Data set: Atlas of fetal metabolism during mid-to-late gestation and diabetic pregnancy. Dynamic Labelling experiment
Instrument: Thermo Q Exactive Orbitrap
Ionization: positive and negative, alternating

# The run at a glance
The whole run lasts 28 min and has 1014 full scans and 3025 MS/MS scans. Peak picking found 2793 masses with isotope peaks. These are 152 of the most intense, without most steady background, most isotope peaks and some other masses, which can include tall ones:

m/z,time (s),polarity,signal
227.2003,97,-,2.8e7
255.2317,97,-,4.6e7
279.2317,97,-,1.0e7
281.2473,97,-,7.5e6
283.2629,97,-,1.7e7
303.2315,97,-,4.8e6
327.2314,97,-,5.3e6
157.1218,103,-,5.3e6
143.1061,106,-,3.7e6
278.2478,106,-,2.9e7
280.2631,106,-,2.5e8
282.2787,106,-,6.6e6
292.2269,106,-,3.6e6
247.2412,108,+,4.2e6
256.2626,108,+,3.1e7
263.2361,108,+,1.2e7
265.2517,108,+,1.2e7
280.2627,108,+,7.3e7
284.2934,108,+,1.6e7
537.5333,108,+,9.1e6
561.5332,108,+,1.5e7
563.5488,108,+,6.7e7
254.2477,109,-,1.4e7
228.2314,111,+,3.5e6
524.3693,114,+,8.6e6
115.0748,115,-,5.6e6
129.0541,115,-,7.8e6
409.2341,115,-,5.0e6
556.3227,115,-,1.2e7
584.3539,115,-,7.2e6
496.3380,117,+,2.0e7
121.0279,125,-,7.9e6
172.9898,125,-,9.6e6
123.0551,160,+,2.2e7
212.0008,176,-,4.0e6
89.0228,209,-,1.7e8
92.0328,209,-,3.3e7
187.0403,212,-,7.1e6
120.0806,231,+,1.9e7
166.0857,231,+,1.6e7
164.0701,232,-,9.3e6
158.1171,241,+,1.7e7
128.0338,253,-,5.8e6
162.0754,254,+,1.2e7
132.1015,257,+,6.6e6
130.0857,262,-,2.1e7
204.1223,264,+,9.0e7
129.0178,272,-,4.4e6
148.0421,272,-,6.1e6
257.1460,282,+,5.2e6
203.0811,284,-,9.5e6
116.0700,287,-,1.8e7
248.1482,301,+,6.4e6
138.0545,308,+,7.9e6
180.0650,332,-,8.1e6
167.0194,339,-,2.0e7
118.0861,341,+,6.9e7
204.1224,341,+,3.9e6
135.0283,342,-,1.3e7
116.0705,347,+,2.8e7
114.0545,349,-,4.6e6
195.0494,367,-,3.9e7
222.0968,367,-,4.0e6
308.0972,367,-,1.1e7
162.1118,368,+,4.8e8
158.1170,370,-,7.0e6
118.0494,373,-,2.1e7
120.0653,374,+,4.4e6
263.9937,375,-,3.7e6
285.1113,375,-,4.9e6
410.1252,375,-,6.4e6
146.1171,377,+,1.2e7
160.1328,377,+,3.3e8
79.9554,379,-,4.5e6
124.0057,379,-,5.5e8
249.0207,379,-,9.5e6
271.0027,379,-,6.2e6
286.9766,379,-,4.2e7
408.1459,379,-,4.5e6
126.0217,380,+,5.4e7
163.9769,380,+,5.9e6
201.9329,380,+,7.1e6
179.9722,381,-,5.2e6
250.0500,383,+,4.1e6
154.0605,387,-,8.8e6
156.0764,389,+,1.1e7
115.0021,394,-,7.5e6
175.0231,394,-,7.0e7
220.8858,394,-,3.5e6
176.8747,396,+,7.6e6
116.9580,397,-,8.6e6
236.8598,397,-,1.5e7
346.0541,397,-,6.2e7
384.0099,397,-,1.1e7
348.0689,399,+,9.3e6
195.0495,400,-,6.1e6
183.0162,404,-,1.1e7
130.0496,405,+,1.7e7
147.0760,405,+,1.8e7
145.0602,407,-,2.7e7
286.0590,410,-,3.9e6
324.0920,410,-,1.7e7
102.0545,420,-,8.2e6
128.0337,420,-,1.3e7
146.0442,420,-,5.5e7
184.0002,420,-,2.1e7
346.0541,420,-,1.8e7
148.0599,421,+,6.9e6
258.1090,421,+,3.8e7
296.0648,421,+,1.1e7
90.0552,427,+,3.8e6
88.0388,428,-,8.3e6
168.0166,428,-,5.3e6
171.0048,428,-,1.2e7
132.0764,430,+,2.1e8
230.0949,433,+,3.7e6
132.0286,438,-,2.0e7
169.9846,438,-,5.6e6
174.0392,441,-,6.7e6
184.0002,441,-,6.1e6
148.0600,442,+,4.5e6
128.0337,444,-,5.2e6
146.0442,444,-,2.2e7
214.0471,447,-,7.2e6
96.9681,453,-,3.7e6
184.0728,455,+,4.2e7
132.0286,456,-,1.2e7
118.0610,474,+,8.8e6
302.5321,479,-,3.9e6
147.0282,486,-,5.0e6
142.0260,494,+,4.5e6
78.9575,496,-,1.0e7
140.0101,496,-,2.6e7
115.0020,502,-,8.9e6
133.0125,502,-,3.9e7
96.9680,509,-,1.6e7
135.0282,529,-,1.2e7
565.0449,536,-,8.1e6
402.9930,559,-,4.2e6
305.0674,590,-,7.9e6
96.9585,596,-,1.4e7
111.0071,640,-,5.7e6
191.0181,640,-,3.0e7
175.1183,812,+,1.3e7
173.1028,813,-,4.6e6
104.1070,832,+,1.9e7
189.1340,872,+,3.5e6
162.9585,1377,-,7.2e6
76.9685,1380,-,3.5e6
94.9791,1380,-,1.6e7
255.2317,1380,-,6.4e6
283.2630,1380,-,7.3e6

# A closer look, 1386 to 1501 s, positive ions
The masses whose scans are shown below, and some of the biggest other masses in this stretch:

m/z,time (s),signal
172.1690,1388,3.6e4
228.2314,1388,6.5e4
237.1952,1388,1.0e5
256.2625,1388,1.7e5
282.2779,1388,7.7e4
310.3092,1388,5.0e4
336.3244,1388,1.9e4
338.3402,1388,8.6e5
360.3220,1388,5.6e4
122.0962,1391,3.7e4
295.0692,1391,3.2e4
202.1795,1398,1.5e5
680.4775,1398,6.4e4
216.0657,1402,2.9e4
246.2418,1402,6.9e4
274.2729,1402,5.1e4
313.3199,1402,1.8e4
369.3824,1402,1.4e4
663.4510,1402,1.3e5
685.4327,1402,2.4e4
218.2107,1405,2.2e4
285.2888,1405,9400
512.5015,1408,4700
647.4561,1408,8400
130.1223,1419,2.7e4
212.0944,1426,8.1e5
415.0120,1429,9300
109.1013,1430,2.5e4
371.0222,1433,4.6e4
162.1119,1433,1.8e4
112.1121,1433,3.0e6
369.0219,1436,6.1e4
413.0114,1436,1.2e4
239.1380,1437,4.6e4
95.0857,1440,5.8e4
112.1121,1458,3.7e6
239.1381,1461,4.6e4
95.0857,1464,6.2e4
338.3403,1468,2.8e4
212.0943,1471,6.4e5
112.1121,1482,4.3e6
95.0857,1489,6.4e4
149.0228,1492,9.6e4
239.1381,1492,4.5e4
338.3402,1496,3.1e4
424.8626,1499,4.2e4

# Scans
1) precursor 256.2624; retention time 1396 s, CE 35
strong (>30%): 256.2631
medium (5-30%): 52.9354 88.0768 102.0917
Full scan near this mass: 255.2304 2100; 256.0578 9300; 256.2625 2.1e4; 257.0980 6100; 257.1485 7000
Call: Best ion formula, uncertain: C16H34NO+.

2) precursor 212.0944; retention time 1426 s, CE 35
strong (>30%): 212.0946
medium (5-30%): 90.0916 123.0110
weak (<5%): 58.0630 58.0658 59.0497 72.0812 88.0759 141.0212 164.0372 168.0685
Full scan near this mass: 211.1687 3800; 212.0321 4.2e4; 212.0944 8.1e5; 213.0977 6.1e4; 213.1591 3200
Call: Ion formula C7H18NO4S+; adduct and structure open. Class: Organic sulfonic acids and derivatives.
Peak assignments:
  58.0658: C3H8N+ loss of C4H10O4S
  59.0497: C3H7O+ loss of C4H11NO3S
  72.0812: C4H10N+ loss of C3H8O4S
  88.0759: C4H10NO+ loss of C3H8O3S
  90.0916: C4H12NO+ loss of C3H6O3S
  123.0110: C3H7O3S+ loss of C4H11NO
  141.0212: C3H9O4S+ loss of C4H9N
  164.0372: C5H10NO3S+
  168.0685: C5H14NO3S+ loss of C2H4O
  212.0946: precursor

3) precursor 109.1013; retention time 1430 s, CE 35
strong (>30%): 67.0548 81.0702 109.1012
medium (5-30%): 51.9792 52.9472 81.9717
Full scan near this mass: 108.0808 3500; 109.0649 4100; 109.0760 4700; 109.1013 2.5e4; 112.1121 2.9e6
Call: Ion formula C8H13+; adduct and structure open.
Peak assignments:
  67.0548: C5H7+ loss of C3H6
  81.0702: C6H9+ loss of C2H4
  109.1012: precursor

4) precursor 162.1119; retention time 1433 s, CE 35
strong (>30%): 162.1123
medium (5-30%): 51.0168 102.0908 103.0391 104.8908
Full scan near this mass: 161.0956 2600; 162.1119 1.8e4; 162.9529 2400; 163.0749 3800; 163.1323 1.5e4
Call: Ion formula C7H16NO3+; adduct and structure open.
Peak assignments:
  102.0908: C5H12NO+ loss of C2H4O2
  103.0391: C4H7O3+ loss of C3H9N
  162.1123: precursor

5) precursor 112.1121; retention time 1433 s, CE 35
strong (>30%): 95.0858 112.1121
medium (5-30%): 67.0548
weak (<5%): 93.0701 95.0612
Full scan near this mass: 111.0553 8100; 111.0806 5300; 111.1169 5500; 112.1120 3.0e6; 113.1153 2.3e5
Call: Ion formula C7H14N+; adduct and structure open.
Peak assignments:
  67.0548: C5H7+ loss of C2H7N
  95.0858: C7H11+ loss of NH3
  112.1121: precursor

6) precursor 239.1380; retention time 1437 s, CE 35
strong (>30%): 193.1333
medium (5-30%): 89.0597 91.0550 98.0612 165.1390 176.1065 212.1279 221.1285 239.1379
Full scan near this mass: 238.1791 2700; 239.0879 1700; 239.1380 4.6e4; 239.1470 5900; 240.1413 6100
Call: Ion formula C12H19N2O3+; adduct and structure open. Class: Carboxylic acids and derivatives.
Peak assignments:
  91.0550: C7H7+ loss of C5H12N2O3
  165.1390: C10H17N2+ loss of C2H2O3
  176.1065: C11H14NO+ loss of CH5NO2
  193.1333: C11H17N2O+ loss of CH2O2
  212.1279: C11H18NO3+ loss of HCN
  221.1285: C12H17N2O2+ loss of H2O
  239.1379: precursor
Ranked candidates for C12H18N2O3 [M+H]+:
  4% O=C(O)C1C2CNCC(C2)C2CCCC(=O)N21
  4% 2-amino-6-(2-formyl-5-methylpyrrol-1-yl)hexanoic acid, Cc1ccc(C=O)n1CCCCC(N)C(=O)O (in silico)
  3% O=C(O)C1CC2(CN1)CC1(CCCC1)NC2=O
  89% other

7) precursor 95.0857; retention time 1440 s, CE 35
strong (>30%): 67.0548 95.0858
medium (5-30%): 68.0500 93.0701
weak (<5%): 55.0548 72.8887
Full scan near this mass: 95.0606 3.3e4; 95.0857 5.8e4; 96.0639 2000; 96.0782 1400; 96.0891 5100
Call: Ion formula C7H11+; adduct and structure open.
Peak assignments:
  55.0548: C4H7+ loss of C3H4
  67.0548: C5H7+ loss of C2H4
  95.0858: precursor

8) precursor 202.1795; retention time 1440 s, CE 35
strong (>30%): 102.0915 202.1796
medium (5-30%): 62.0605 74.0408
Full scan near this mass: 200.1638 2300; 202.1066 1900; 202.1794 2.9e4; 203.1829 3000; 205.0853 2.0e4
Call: Ion formula C11H24NO2+; adduct and structure open.
Peak assignments:
  62.0605: C2H8NO+ loss of C9H16O
  102.0915: C5H12NO+ loss of C6H12O
  202.1796: precursor
Ranked candidates for C11H23NO2 [M+H]+:
  24% 4-Hydroxy-1-(2-hydroxyethyl)-2,2,6,6-tetramethylpiperidine, CC1(C)CC(O)CC(C)(C)N1CCO
  76% other

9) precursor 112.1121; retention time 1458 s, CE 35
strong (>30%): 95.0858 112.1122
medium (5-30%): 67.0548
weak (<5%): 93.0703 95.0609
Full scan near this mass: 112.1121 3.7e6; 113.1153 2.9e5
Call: Ion formula C7H14N+; adduct and structure open.
Peak assignments:
  67.0548: C5H7+ loss of C2H7N
  95.0858: C7H11+ loss of NH3
  112.1122: precursor

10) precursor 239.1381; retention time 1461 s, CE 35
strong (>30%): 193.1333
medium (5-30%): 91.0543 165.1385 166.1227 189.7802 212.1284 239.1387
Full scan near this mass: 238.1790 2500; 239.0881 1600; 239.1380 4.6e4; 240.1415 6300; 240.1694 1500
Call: Ion formula C12H19N2O3+; adduct and structure open.
Peak assignments:
  91.0543: C7H7+ loss of C5H12N2O3
  165.1385: C10H17N2+ loss of C2H2O3
  166.1227: C10H16NO+ loss of C2H3NO2
  193.1333: C11H17N2O+ loss of CH2O2
  212.1284: C11H18NO3+ loss of HCN
  239.1387: precursor
Ranked candidates for C12H18N2O3 [M+H]+:
  4% O=C(O)C1C2CNCC(C2)C2CCCC(=O)N21
  4% 2-amino-6-(2-formyl-5-methylpyrrol-1-yl)hexanoic acid, Cc1ccc(C=O)n1CCCCC(N)C(=O)O (in silico)
  3% O=C(O)C1CC2(CN1)CC1(CCCC1)NC2=O
  89% other

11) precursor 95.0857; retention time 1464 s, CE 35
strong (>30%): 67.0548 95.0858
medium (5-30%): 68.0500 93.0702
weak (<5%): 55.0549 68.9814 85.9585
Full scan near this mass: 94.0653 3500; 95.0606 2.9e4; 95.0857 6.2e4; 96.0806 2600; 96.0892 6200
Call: Ion formula C7H11+; adduct and structure open.
Peak assignments:
  55.0549: C4H7+ loss of C3H4
  67.0548: C5H7+ loss of C2H4
  95.0858: precursor

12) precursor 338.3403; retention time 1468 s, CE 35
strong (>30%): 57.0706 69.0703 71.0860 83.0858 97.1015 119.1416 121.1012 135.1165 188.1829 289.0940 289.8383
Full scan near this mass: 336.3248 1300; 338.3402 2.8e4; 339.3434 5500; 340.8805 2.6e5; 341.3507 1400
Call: Ion formula C22H44NO+; adduct and structure open.
Peak assignments:
  57.0706: C4H9+
  69.0703: C5H9+
  71.0860: C5H11+
  83.0858: C6H11+
  97.1015: C7H13+
  121.1012: C9H13+
  135.1165: C10H15+

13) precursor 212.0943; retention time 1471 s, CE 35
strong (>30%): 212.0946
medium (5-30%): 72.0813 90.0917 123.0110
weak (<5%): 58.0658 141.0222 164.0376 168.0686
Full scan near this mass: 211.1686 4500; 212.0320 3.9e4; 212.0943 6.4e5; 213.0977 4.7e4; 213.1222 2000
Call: Ion formula C7H18NO4S+; adduct and structure open.
Peak assignments:
  58.0658: C3H8N+ loss of C4H10O4S
  72.0813: C4H10N+ loss of C3H8O4S
  90.0917: C4H12NO+ loss of C3H6O3S
  123.0110: C3H7O3S+ loss of C4H11NO
  141.0222: C3H9O4S+ loss of C4H9N
  164.0376: C5H10NO3S+
  168.0686: C5H14NO3S+ loss of C2H4O
  212.0946: precursor

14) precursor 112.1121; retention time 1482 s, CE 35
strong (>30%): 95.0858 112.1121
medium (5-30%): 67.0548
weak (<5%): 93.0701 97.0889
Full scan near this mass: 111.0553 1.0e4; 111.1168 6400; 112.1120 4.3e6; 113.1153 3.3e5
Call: Ion formula C7H14N+; adduct and structure open.
Peak assignments:
  67.0548: C5H7+ loss of C2H7N
  95.0858: C7H11+ loss of NH3
  112.1121: precursor

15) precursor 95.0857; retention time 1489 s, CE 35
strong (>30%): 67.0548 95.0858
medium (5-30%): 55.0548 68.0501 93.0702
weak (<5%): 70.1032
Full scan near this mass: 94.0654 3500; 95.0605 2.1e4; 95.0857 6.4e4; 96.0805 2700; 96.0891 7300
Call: Ion formula C7H11+; adduct and structure open.
Peak assignments:
  55.0548: C4H7+ loss of C3H4
  67.0548: C5H7+ loss of C2H4
  95.0858: precursor

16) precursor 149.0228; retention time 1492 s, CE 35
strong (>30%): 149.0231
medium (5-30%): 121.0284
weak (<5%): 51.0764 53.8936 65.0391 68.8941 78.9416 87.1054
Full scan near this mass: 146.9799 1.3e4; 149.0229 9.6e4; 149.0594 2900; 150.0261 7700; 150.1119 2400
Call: Ion formula C8H5O3+; adduct and structure open.
Peak assignments:
  65.0391: C5H5+ loss of C3O3
  121.0284: C7H5O2+ loss of CO
  149.0231: precursor

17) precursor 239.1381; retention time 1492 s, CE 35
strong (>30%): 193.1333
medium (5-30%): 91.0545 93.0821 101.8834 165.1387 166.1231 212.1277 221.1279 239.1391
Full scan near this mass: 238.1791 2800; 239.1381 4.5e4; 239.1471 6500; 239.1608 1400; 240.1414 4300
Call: Ion formula C12H19N2O3+; adduct and structure open. Class: Carboxylic acids and derivatives.
Peak assignments:
  91.0545: C7H7+ loss of C5H12N2O3
  165.1387: C10H17N2+ loss of C2H2O3
  166.1231: C10H16NO+ loss of C2H3NO2
  193.1333: C11H17N2O+ loss of CH2O2
  212.1277: C11H18NO3+ loss of HCN
  221.1279: C12H17N2O2+ loss of H2O
  239.1391: precursor
Ranked candidates for C12H18N2O3 [M+H]+:
  4% O=C(O)C1C2CNCC(C2)C2CCCC(=O)N21
  4% 2-amino-6-(2-formyl-5-methylpyrrol-1-yl)hexanoic acid, Cc1ccc(C=O)n1CCCCC(N)C(=O)O (in silico)
  3% O=C(O)C1CC2(CN1)CC1(CCCC1)NC2=O
  89% other

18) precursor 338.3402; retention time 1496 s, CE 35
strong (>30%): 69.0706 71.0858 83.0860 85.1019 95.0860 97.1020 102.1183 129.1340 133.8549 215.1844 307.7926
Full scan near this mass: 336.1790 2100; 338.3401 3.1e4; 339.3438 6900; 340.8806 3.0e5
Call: Ion formula C22H44NO+; adduct and structure open.
Peak assignments:
  69.0706: C5H9+
  71.0858: C5H11+
  83.0860: C6H11+
  85.1019: C6H13+
  95.0860: C7H11+
  97.1020: C7H13+

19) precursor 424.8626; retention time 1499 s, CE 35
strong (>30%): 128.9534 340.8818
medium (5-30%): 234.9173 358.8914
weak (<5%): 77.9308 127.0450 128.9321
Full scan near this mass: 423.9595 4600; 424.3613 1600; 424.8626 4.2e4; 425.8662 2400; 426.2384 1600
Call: Likely inorganic or metal-containing ion.

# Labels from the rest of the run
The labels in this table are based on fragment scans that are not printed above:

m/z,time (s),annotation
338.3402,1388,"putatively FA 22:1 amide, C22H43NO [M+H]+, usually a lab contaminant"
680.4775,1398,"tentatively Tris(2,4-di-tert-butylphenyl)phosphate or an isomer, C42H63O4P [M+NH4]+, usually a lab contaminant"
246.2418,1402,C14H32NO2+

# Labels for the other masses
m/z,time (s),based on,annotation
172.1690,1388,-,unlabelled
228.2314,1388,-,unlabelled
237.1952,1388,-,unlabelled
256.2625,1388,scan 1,tentatively C16H34NO+
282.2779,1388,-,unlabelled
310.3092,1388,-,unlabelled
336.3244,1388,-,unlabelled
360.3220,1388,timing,"probably [M+Na]+ of the molecule that gives 338.3402 (putatively FA 22:1 amide), usually a lab contaminant"
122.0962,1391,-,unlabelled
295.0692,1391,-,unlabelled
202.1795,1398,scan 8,C11H24NO2+
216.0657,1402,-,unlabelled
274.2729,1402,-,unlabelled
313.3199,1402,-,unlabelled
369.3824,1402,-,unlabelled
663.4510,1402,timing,"probably [M+H]+ of the molecule that gives 680.4775 (tentatively Tris(2,4-di-tert-butylphenyl)phosphate or an isomer), usually a lab contaminant"
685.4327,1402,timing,"probably [M+Na]+ of the molecule that gives 680.4775 (tentatively Tris(2,4-di-tert-butylphenyl)phosphate or an isomer), usually a lab contaminant"
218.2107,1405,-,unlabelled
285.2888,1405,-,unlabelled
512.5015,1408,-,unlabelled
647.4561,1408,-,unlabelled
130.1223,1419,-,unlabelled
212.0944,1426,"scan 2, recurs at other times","C7H18NO4S+ (perhaps background, or a peak's tail)"
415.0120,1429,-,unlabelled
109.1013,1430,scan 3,C8H13+
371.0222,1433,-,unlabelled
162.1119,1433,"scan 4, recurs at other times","C7H16NO3+ (perhaps background, or a peak's tail)"
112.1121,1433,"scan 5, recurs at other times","C7H14N+ (perhaps background, or a peak's tail)"
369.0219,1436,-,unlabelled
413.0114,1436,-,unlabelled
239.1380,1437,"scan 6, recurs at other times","C12H19N2O3+ (perhaps background, or a peak's tail)"
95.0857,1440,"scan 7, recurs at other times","C7H11+ (perhaps background, or a peak's tail)"
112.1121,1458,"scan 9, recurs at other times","C7H14N+ (perhaps background, or a peak's tail)"
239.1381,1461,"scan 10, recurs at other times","C12H19N2O3+ (perhaps background, or a peak's tail)"
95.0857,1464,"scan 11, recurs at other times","C7H11+ (perhaps background, or a peak's tail)"
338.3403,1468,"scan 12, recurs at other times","C22H44NO+ (perhaps background, or a peak's tail)"
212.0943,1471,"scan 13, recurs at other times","C7H18NO4S+ (perhaps background, or a peak's tail)"
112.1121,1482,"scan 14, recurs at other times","C7H14N+ (perhaps background, or a peak's tail)"
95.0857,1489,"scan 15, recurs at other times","C7H11+ (perhaps background, or a peak's tail)"
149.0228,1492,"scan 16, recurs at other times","C8H5O3+ (perhaps background, or a peak's tail)"
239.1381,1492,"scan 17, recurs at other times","C12H19N2O3+ (perhaps background, or a peak's tail)"
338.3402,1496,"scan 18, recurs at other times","C22H44NO+ (perhaps background, or a peak's tail)"
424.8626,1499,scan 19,probably an inorganic or metal-containing ion

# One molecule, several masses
- At 1388 s, 2 masses probably come from one molecule, putatively FA 22:1 amide (C22H43NO), usually a lab contaminant: 338.3402 [M+H]+ and 360.3220 [M+Na]+.
- At 1398 s, 3 masses probably come from one molecule, tentatively Tris(2,4-di-tert-butylphenyl)phosphate or an isomer (C42H63O4P), usually a lab contaminant: 680.4775 [M+NH4]+, 663.4510 [M+H]+ and 685.4327 [M+Na]+.